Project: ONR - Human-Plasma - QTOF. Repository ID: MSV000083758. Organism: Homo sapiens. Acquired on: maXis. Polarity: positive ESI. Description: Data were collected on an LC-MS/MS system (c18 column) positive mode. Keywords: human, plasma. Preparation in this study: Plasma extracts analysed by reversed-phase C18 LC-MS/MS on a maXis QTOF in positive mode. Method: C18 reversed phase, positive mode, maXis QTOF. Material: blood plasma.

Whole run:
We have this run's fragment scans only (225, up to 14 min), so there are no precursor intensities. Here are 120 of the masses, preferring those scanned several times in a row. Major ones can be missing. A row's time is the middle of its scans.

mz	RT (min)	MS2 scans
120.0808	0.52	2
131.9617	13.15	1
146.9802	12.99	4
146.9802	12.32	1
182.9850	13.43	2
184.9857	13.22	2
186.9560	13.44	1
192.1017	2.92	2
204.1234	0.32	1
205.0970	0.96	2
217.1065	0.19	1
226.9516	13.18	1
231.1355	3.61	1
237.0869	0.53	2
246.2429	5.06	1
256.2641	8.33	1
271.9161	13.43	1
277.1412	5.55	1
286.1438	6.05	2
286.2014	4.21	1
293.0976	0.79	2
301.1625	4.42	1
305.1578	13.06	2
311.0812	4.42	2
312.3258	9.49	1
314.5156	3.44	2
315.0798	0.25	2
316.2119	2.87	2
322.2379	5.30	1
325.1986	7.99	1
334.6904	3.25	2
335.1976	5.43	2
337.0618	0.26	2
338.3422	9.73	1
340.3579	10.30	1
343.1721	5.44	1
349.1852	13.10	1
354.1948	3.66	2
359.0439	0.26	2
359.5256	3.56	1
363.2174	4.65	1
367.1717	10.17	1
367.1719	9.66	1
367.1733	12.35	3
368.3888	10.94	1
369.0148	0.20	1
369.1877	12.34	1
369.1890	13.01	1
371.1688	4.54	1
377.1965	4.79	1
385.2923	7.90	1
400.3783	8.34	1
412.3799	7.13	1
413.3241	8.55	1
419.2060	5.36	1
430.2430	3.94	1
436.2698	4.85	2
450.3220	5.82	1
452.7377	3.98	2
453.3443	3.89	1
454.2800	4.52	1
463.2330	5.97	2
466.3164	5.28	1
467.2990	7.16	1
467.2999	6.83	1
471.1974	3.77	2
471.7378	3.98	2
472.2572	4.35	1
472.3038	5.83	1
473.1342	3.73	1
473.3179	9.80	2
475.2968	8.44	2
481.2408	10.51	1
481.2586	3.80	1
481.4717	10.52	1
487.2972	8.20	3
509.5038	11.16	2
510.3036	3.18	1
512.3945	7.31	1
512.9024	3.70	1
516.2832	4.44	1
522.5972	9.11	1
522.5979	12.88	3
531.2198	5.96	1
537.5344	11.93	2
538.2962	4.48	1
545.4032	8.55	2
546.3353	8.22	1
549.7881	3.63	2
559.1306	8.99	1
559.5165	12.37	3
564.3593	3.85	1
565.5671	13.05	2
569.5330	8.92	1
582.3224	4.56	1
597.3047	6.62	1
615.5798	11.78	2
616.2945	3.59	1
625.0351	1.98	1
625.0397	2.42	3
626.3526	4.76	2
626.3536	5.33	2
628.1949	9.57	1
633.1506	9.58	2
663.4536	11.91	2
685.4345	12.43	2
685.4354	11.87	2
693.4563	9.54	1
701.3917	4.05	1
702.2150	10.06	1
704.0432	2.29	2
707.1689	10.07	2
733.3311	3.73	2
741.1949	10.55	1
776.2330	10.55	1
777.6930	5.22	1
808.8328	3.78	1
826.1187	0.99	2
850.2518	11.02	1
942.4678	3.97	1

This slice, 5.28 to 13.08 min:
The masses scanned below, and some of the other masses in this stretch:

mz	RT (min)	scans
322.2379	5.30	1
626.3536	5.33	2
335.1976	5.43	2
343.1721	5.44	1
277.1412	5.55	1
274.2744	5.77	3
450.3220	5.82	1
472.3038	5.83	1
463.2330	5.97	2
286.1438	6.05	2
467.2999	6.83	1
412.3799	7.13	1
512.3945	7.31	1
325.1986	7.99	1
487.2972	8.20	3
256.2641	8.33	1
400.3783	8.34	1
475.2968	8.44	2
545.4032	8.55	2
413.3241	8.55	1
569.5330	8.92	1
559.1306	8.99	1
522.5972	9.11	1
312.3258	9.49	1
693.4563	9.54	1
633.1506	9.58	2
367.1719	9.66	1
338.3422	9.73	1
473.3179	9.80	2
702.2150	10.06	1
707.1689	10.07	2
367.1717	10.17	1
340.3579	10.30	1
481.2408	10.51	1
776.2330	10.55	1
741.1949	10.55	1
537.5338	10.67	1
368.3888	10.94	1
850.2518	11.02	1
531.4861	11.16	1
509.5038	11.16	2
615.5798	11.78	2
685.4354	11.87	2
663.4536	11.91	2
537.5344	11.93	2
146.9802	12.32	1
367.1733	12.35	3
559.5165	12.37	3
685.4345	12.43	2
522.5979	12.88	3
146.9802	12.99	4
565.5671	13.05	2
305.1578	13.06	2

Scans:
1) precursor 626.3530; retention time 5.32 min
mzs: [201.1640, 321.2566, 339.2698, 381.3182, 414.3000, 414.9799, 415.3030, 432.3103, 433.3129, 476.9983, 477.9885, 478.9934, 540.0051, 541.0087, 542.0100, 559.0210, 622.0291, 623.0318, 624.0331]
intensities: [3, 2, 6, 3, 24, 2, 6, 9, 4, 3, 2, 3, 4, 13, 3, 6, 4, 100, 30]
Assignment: Ion C32H52NO11+, likely [M+H]+ of C32H51NO11; structure open. Some main peaks are unassigned, so the spectrum may be mixed.

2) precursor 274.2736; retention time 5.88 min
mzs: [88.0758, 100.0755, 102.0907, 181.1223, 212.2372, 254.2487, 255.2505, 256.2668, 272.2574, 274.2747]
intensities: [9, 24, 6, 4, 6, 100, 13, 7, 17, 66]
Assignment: Ion formula C16H36NO2+; adduct and structure open.

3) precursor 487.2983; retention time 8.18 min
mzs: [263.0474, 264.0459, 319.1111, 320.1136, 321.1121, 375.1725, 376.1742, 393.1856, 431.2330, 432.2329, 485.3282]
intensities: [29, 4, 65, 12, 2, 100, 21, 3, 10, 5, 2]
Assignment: Tentatively CC(C)(C)c1cc2c(c(C(C)(C)C)c1)OP(=O)(O)Oc1c(cc(C(C)(C)C)cc1C(C)(C)C)C2 (C29H43O4P, [M+H]+). A better scan would help confirm this.
Chance of each structure for C29H43O4P [M+H]+: CC(C)(C)c1cc2c(c(C(C)(C)C)c1)OP(=O)(O)Oc1c(cc(C(C)(C)C)cc1C(C)(C)C)C2 (52%) | not listed (48%)
Peaks: 431.2330 = C25H36O4P+ (C4H8 lost) | 375.1725 = C21H28O4P+ | 263.0474 = C13H12O4P+

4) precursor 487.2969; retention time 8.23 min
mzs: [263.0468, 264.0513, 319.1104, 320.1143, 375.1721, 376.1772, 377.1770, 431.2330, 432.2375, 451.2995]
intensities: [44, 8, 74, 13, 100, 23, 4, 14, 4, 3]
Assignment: Tentatively CC(C)(C)c1cc2c(c(C(C)(C)C)c1)OP(=O)(O)Oc1c(cc(C(C)(C)C)cc1C(C)(C)C)C2 (C29H43O4P, [M+H]+). Class: Organic phosphoric acids and derivatives.
Chance of each structure for C29H43O4P [M+H]+: CC(C)(C)c1cc2c(c(C(C)(C)C)c1)OP(=O)(O)Oc1c(cc(C(C)(C)C)cc1C(C)(C)C)C2 (53%) | CC(C)(C)c1ccc2c(C(C)(C)C)c1Cc1c(C(C)(C)C)ccc(c1C(C)(C)C)OP(=O)(O)O2 (4%) | COP1(=O)Oc2c(cc(C(C)(C)C)cc2C(C)(C)C)-c2cc(C(C)(C)C)cc(C(C)(C)C)c2O1 (4%) | CC(C)(C)c1cc2c(c(C(C)(C)C)c1)Cc1c(cc(C(C)(C)C)cc1C(C)(C)C)OP(=O)(O)O2 (4%) | not listed (35%)
Peaks: 431.2330 = C25H36O4P+ (C4H8 lost) | 375.1721 = C21H28O4P+ | 319.1104 = C17H20O4P+ | 263.0468 = C13H12O4P+

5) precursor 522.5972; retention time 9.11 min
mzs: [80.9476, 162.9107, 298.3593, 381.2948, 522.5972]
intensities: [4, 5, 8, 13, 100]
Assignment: Tentative composition C36H76N+.

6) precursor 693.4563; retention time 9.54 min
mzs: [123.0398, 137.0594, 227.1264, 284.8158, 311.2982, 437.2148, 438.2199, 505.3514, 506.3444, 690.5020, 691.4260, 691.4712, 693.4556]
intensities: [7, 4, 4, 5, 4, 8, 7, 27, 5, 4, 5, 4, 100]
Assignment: Tentative composition C37H66NaO10+.
Peaks: 693.4556 = precursor | 437.2148 = C21H34NaO8+ | 137.0594 = C8H9O2+

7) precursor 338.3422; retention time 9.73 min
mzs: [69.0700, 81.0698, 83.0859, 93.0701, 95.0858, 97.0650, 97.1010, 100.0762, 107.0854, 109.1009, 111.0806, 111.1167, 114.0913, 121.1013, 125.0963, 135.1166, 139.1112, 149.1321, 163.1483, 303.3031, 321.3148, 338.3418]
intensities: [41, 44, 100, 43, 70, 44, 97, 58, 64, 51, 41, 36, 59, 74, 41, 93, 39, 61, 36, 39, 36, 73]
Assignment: Ion C22H44NO+, likely [M+H]+ of C22H43NO; structure open.
Peaks: 338.3418 = precursor | 321.3148 = C22H41O+ (NH3 lost) | 163.1483 = C12H19+ | 149.1321 = C11H17+ | 139.1112 = C9H15O+ | 135.1166 = C10H15+ | 125.0963 = C8H13O+ | 121.1013 = C9H13+ | 114.0913 = C6H12NO+ | 111.1167 = C8H15+ | 111.0806 = C7H11O+ | 109.1009 = C8H13+ | 107.0854 = C8H11+ | 100.0762 = C5H10NO+ | 97.1010 = C7H13+ | 97.0650 = C6H9O+ | 95.0858 = C7H11+ | 93.0701 = C7H9+ | 83.0859 = C6H11+ | 81.0698 = C6H9+ | 69.0700 = C5H9+

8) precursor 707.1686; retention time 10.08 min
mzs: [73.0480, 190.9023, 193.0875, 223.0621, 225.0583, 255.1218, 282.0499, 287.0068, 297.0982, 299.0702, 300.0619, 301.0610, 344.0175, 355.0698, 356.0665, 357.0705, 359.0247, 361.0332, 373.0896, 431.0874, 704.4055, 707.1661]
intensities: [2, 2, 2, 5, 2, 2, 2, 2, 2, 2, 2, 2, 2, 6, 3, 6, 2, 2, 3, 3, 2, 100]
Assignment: Reads as siloxane background ion. A better scan would help confirm this.

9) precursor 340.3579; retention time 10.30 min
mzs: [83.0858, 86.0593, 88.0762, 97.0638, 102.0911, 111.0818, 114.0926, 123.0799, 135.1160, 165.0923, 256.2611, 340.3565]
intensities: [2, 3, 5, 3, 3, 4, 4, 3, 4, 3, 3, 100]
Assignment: Ion formula C22H46NO+; adduct and structure open. A better scan would help confirm this.
Chance of each structure for C22H45NO [M+H]+: Docosanamide, CCCCCCCCCCCCCCCCCCCCCC(N)=O (29%) | N-octadecylbutanamide, CCCCCCCCCCCCCCCCCCNC(=O)CCC (8%) | 2-methyl-N-octadecylpropanamide, CCCCCCCCCCCCCCCCCCNC(=O)C(C)C (5%) | N-hexadecyl-4-methylpentanamide, CCCCCCCCCCCCCCCCNC(=O)CCC(C)C (3%) | not listed (55%)
Peaks: 340.3565 = precursor | 135.1160 = C10H15+ | 102.0911 = C5H12NO+ | 97.0638 = C6H9O+ | 88.0762 = C4H10NO+ | 86.0593 = C4H8NO+ | 83.0858 = C6H11+

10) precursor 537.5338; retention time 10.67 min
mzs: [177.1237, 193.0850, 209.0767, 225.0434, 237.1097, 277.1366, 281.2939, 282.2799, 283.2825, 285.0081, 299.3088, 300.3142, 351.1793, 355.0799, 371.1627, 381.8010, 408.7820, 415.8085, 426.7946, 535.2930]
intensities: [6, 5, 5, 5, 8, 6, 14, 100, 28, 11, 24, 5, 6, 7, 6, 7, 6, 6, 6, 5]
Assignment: [M+H]+ of C34H68N2O2; a weak lead is N-[2-(hexadecanoylamino)ethyl]hexadecanamide, CCCCCCCCCCCCCCCC(=O)NCCNC(=O)CCCCCCCCCCCCCCC or something close to it. A better scan would help confirm this.
Peaks: 282.2799 = C18H36NO+

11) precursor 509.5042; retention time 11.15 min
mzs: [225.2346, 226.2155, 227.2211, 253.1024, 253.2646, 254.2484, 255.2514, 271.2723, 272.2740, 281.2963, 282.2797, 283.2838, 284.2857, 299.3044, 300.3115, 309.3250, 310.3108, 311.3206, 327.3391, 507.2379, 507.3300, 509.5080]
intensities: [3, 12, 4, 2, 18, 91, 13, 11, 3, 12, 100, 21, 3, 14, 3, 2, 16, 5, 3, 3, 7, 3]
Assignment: [M+H]+ of C32H64N2O2; a weak lead is N-[2-(tetradecanoylamino)ethyl]hexadecanamide, CCCCCCCCCCCCCCCC(=O)NCCNC(=O)CCCCCCCCCCCCC or something close to it.
Peaks: 509.5080 = precursor | 310.3108 = C20H40NO+ | 282.2797 = C18H36NO+ | 254.2484 = C16H32NO+ | 253.2646 = C16H33N2+

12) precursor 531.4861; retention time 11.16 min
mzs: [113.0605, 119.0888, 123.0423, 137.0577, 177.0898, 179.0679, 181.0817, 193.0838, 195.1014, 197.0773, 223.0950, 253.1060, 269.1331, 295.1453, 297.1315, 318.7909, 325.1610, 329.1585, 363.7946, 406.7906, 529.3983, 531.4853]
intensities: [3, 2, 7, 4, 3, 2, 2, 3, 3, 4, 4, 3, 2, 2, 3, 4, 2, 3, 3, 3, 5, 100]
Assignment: Comes out with scan 11, and together they fit one molecule, C32H64N2O2, as [M+H]+ there and [M+Na]+ here. The ion is then C32H64N2NaO2+.

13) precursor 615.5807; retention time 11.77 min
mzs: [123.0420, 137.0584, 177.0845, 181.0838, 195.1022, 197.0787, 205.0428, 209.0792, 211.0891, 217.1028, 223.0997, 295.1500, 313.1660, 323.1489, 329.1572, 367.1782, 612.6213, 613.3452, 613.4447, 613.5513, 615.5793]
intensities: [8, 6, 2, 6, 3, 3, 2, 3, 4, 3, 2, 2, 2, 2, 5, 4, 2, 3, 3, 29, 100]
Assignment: Ion formula C38H76N2NaO2+; adduct and structure open. This ion alone may not settle the call.

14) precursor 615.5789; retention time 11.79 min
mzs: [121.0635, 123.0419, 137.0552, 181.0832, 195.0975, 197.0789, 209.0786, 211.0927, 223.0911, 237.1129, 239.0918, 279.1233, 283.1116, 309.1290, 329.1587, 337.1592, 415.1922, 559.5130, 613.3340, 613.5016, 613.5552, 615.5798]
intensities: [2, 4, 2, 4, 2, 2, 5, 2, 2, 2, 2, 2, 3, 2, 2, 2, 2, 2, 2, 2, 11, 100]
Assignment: Tentative composition C38H76N2NaO2+. This ion alone may not settle the call.

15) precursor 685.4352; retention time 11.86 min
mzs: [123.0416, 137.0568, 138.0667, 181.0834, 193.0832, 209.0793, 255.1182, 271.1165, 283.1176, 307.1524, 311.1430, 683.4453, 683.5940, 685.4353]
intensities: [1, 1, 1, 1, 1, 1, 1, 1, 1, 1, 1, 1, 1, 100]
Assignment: Ion formula C42H63NaO4P+; adduct and structure open. This ion alone may not settle the call.

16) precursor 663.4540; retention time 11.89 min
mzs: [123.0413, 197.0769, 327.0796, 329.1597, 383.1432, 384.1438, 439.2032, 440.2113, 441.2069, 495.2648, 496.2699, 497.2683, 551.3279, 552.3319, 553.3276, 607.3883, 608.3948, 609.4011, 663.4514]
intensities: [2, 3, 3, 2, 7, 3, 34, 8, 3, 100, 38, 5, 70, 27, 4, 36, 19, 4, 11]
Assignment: C42H63O4P, seen as [M+H]+. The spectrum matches Tris(2,4-di-tert-butylphenyl)phosphate, C(C)(C)(C)c1cc(C(C)(C)C)ccc1OP(=O)(Oc1ccc(C(C)(C)C)cc1C(C)(C)C)Oc1ccc(C(C)(C)C)cc1C(C)(C)C (MSI level 2).
Peaks: 663.4514 = precursor | 551.3279 = C34H48O4P+ | 495.2648 = C30H40O4P+ | 439.2032 = C26H32O4P+

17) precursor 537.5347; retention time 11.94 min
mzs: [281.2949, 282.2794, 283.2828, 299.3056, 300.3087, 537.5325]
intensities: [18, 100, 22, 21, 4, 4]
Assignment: [M+H]+ of C34H68N2O2; a weak lead is N-[2-(hexadecanoylamino)ethyl]hexadecanamide, CCCCCCCCCCCCCCCC(=O)NCCNC(=O)CCCCCCCCCCCCCCC or something close to it.
Peaks: 537.5325 = precursor | 299.3056 = C18H39N2O+ | 282.2794 = C18H36NO+ | 281.2949 = C18H37N2+

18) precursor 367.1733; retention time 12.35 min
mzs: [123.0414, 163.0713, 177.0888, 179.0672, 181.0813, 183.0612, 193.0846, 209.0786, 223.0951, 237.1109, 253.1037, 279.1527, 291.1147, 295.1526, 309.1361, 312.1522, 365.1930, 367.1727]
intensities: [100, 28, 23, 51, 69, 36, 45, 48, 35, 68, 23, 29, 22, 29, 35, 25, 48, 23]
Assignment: Tentative composition C17H28NaO7+. The call may need more than this one scan.

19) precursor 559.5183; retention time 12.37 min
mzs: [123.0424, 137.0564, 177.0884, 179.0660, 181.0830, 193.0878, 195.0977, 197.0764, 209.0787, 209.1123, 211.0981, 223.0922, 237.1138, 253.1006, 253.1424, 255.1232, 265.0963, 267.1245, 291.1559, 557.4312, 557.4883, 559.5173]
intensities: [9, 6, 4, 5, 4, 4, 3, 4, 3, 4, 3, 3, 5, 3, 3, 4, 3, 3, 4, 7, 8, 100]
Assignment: Ion formula C34H68N2NaO2+; adduct and structure open. This ion alone may not settle the call.

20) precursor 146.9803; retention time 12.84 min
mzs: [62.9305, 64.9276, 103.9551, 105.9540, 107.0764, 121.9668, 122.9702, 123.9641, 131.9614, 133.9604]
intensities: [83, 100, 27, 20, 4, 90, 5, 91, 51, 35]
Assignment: Reads as inorganic or metal-containing ion.

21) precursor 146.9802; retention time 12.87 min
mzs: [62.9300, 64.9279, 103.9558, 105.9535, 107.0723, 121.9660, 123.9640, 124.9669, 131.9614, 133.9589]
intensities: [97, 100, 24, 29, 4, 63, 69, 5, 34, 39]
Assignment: Reads as inorganic or metal-containing ion.

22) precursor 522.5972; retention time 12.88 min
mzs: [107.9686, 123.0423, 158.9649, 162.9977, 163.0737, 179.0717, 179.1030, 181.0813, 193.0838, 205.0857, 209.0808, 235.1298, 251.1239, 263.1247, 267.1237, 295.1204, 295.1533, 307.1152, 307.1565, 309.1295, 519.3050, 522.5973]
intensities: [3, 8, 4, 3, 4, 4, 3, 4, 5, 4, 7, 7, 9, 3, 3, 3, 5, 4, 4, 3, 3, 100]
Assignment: Tentative composition C36H76N+.

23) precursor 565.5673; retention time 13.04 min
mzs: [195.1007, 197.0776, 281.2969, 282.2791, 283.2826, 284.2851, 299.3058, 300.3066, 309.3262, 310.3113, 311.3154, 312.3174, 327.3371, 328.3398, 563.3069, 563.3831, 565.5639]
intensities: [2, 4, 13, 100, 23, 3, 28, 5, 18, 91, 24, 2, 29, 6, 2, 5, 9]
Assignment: Likely N-[2-(hexadecanoylamino)ethyl]octadecanamide, CCCCCCCCCCCCCCCCCC(=O)NCCNC(=O)CCCCCCCCCCCCCCC or a close isomer (C36H72N2O2, [M+H]+).
Peaks: 565.5639 = precursor | 327.3371 = C20H43N2O+ | 310.3113 = C20H40NO+ | 309.3262 = C20H41N2+ | 299.3058 = C18H39N2O+ | 282.2791 = C18H36NO+

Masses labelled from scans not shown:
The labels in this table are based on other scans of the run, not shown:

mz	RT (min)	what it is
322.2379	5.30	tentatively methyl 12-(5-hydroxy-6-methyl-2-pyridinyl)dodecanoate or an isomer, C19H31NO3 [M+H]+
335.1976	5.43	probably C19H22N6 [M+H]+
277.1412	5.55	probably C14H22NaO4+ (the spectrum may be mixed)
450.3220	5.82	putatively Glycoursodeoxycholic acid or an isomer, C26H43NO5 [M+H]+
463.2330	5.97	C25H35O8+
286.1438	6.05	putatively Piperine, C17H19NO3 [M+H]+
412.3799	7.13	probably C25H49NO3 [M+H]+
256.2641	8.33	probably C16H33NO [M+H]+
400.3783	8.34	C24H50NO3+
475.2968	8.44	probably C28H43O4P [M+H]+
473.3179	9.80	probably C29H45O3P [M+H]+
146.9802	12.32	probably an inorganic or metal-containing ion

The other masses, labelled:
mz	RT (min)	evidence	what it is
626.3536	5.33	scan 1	probably C32H51NO11 [M+H]+ (the spectrum may be mixed)
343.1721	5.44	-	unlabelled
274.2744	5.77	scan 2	probably C16H36NO2+
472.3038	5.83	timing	probably [M+Na]+ of the molecule that gives 450.3220 (putatively Glycoursodeoxycholic acid or an isomer)
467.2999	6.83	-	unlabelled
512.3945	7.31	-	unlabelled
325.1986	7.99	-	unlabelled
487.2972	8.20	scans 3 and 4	tentatively CC(C)(C)c1cc2c(c(C(C)(C)C)c1)OP(=O)(O)Oc1c(cc(C(C)(C)C)cc1C(C)(C)C)C2, C29H43O4P [M+H]+, usually a lab contaminant
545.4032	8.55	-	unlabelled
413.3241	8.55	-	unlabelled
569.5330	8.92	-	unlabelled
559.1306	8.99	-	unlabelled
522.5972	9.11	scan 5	tentatively C36H76N+
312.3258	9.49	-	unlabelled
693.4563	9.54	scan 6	tentatively C37H66NaO10+
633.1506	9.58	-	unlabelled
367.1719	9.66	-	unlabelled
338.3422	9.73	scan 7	probably C22H43NO [M+H]+
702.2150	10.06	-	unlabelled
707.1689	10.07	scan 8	probably a siloxane background ion
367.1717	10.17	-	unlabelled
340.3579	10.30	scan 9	probably C22H46NO+
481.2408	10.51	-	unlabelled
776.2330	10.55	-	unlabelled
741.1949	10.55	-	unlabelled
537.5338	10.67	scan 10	tentatively N-[2-(hexadecanoylamino)ethyl]hexadecanamide or an isomer, C34H68N2O2 [M+H]+, usually a lab contaminant
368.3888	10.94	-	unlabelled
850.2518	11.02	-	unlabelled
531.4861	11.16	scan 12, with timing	probably [M+Na]+ of the molecule that gives 509.5038 (C32H64N2O2), usually a lab contaminant
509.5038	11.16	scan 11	tentatively N-[2-(tetradecanoylamino)ethyl]hexadecanamide or an isomer, C32H64N2O2 [M+H]+, usually a lab contaminant
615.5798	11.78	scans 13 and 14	probably C38H76N2NaO2+
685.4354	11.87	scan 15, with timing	probably [M+Na]+ of the molecule that gives 663.4536 (putatively Tris(2,4-di-tert-butylphenyl)phosphate), usually a lab contaminant
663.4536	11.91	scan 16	putatively Tris(2,4-di-tert-butylphenyl)phosphate, C42H63O4P [M+H]+, usually a lab contaminant
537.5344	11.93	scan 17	tentatively N-[2-(hexadecanoylamino)ethyl]hexadecanamide or an isomer, C34H68N2O2 [M+H]+, usually a lab contaminant
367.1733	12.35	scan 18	tentatively C17H28NaO7+
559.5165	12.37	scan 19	probably C34H68N2NaO2+
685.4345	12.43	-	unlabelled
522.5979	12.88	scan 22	tentatively C36H76N+
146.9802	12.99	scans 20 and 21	probably an inorganic or metal-containing ion
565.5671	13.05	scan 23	likely N-[2-(hexadecanoylamino)ethyl]octadecanamide or an isomer, C36H72N2O2 [M+H]+, usually a lab contaminant
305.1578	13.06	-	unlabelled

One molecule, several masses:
- At 5.82 min, 2 masses probably come from one molecule, putatively Glycoursodeoxycholic acid or an isomer (C26H43NO5): 450.3220 [M+H]+ and 472.3038 [M+Na]+.
- At 11.16 min, 2 masses probably come from one molecule, tentatively N-[2-(tetradecanoylamino)ethyl]hexadecanamide or an isomer (C32H64N2O2), usually a lab contaminant: 509.5038 [M+H]+ and 531.4861 [M+Na]+.
- At 11.91 min, 2 masses probably come from one molecule, putatively Tris(2,4-di-tert-butylphenyl)phosphate (C42H63O4P), usually a lab contaminant: 663.4536 [M+H]+ and 685.4354 [M+Na]+.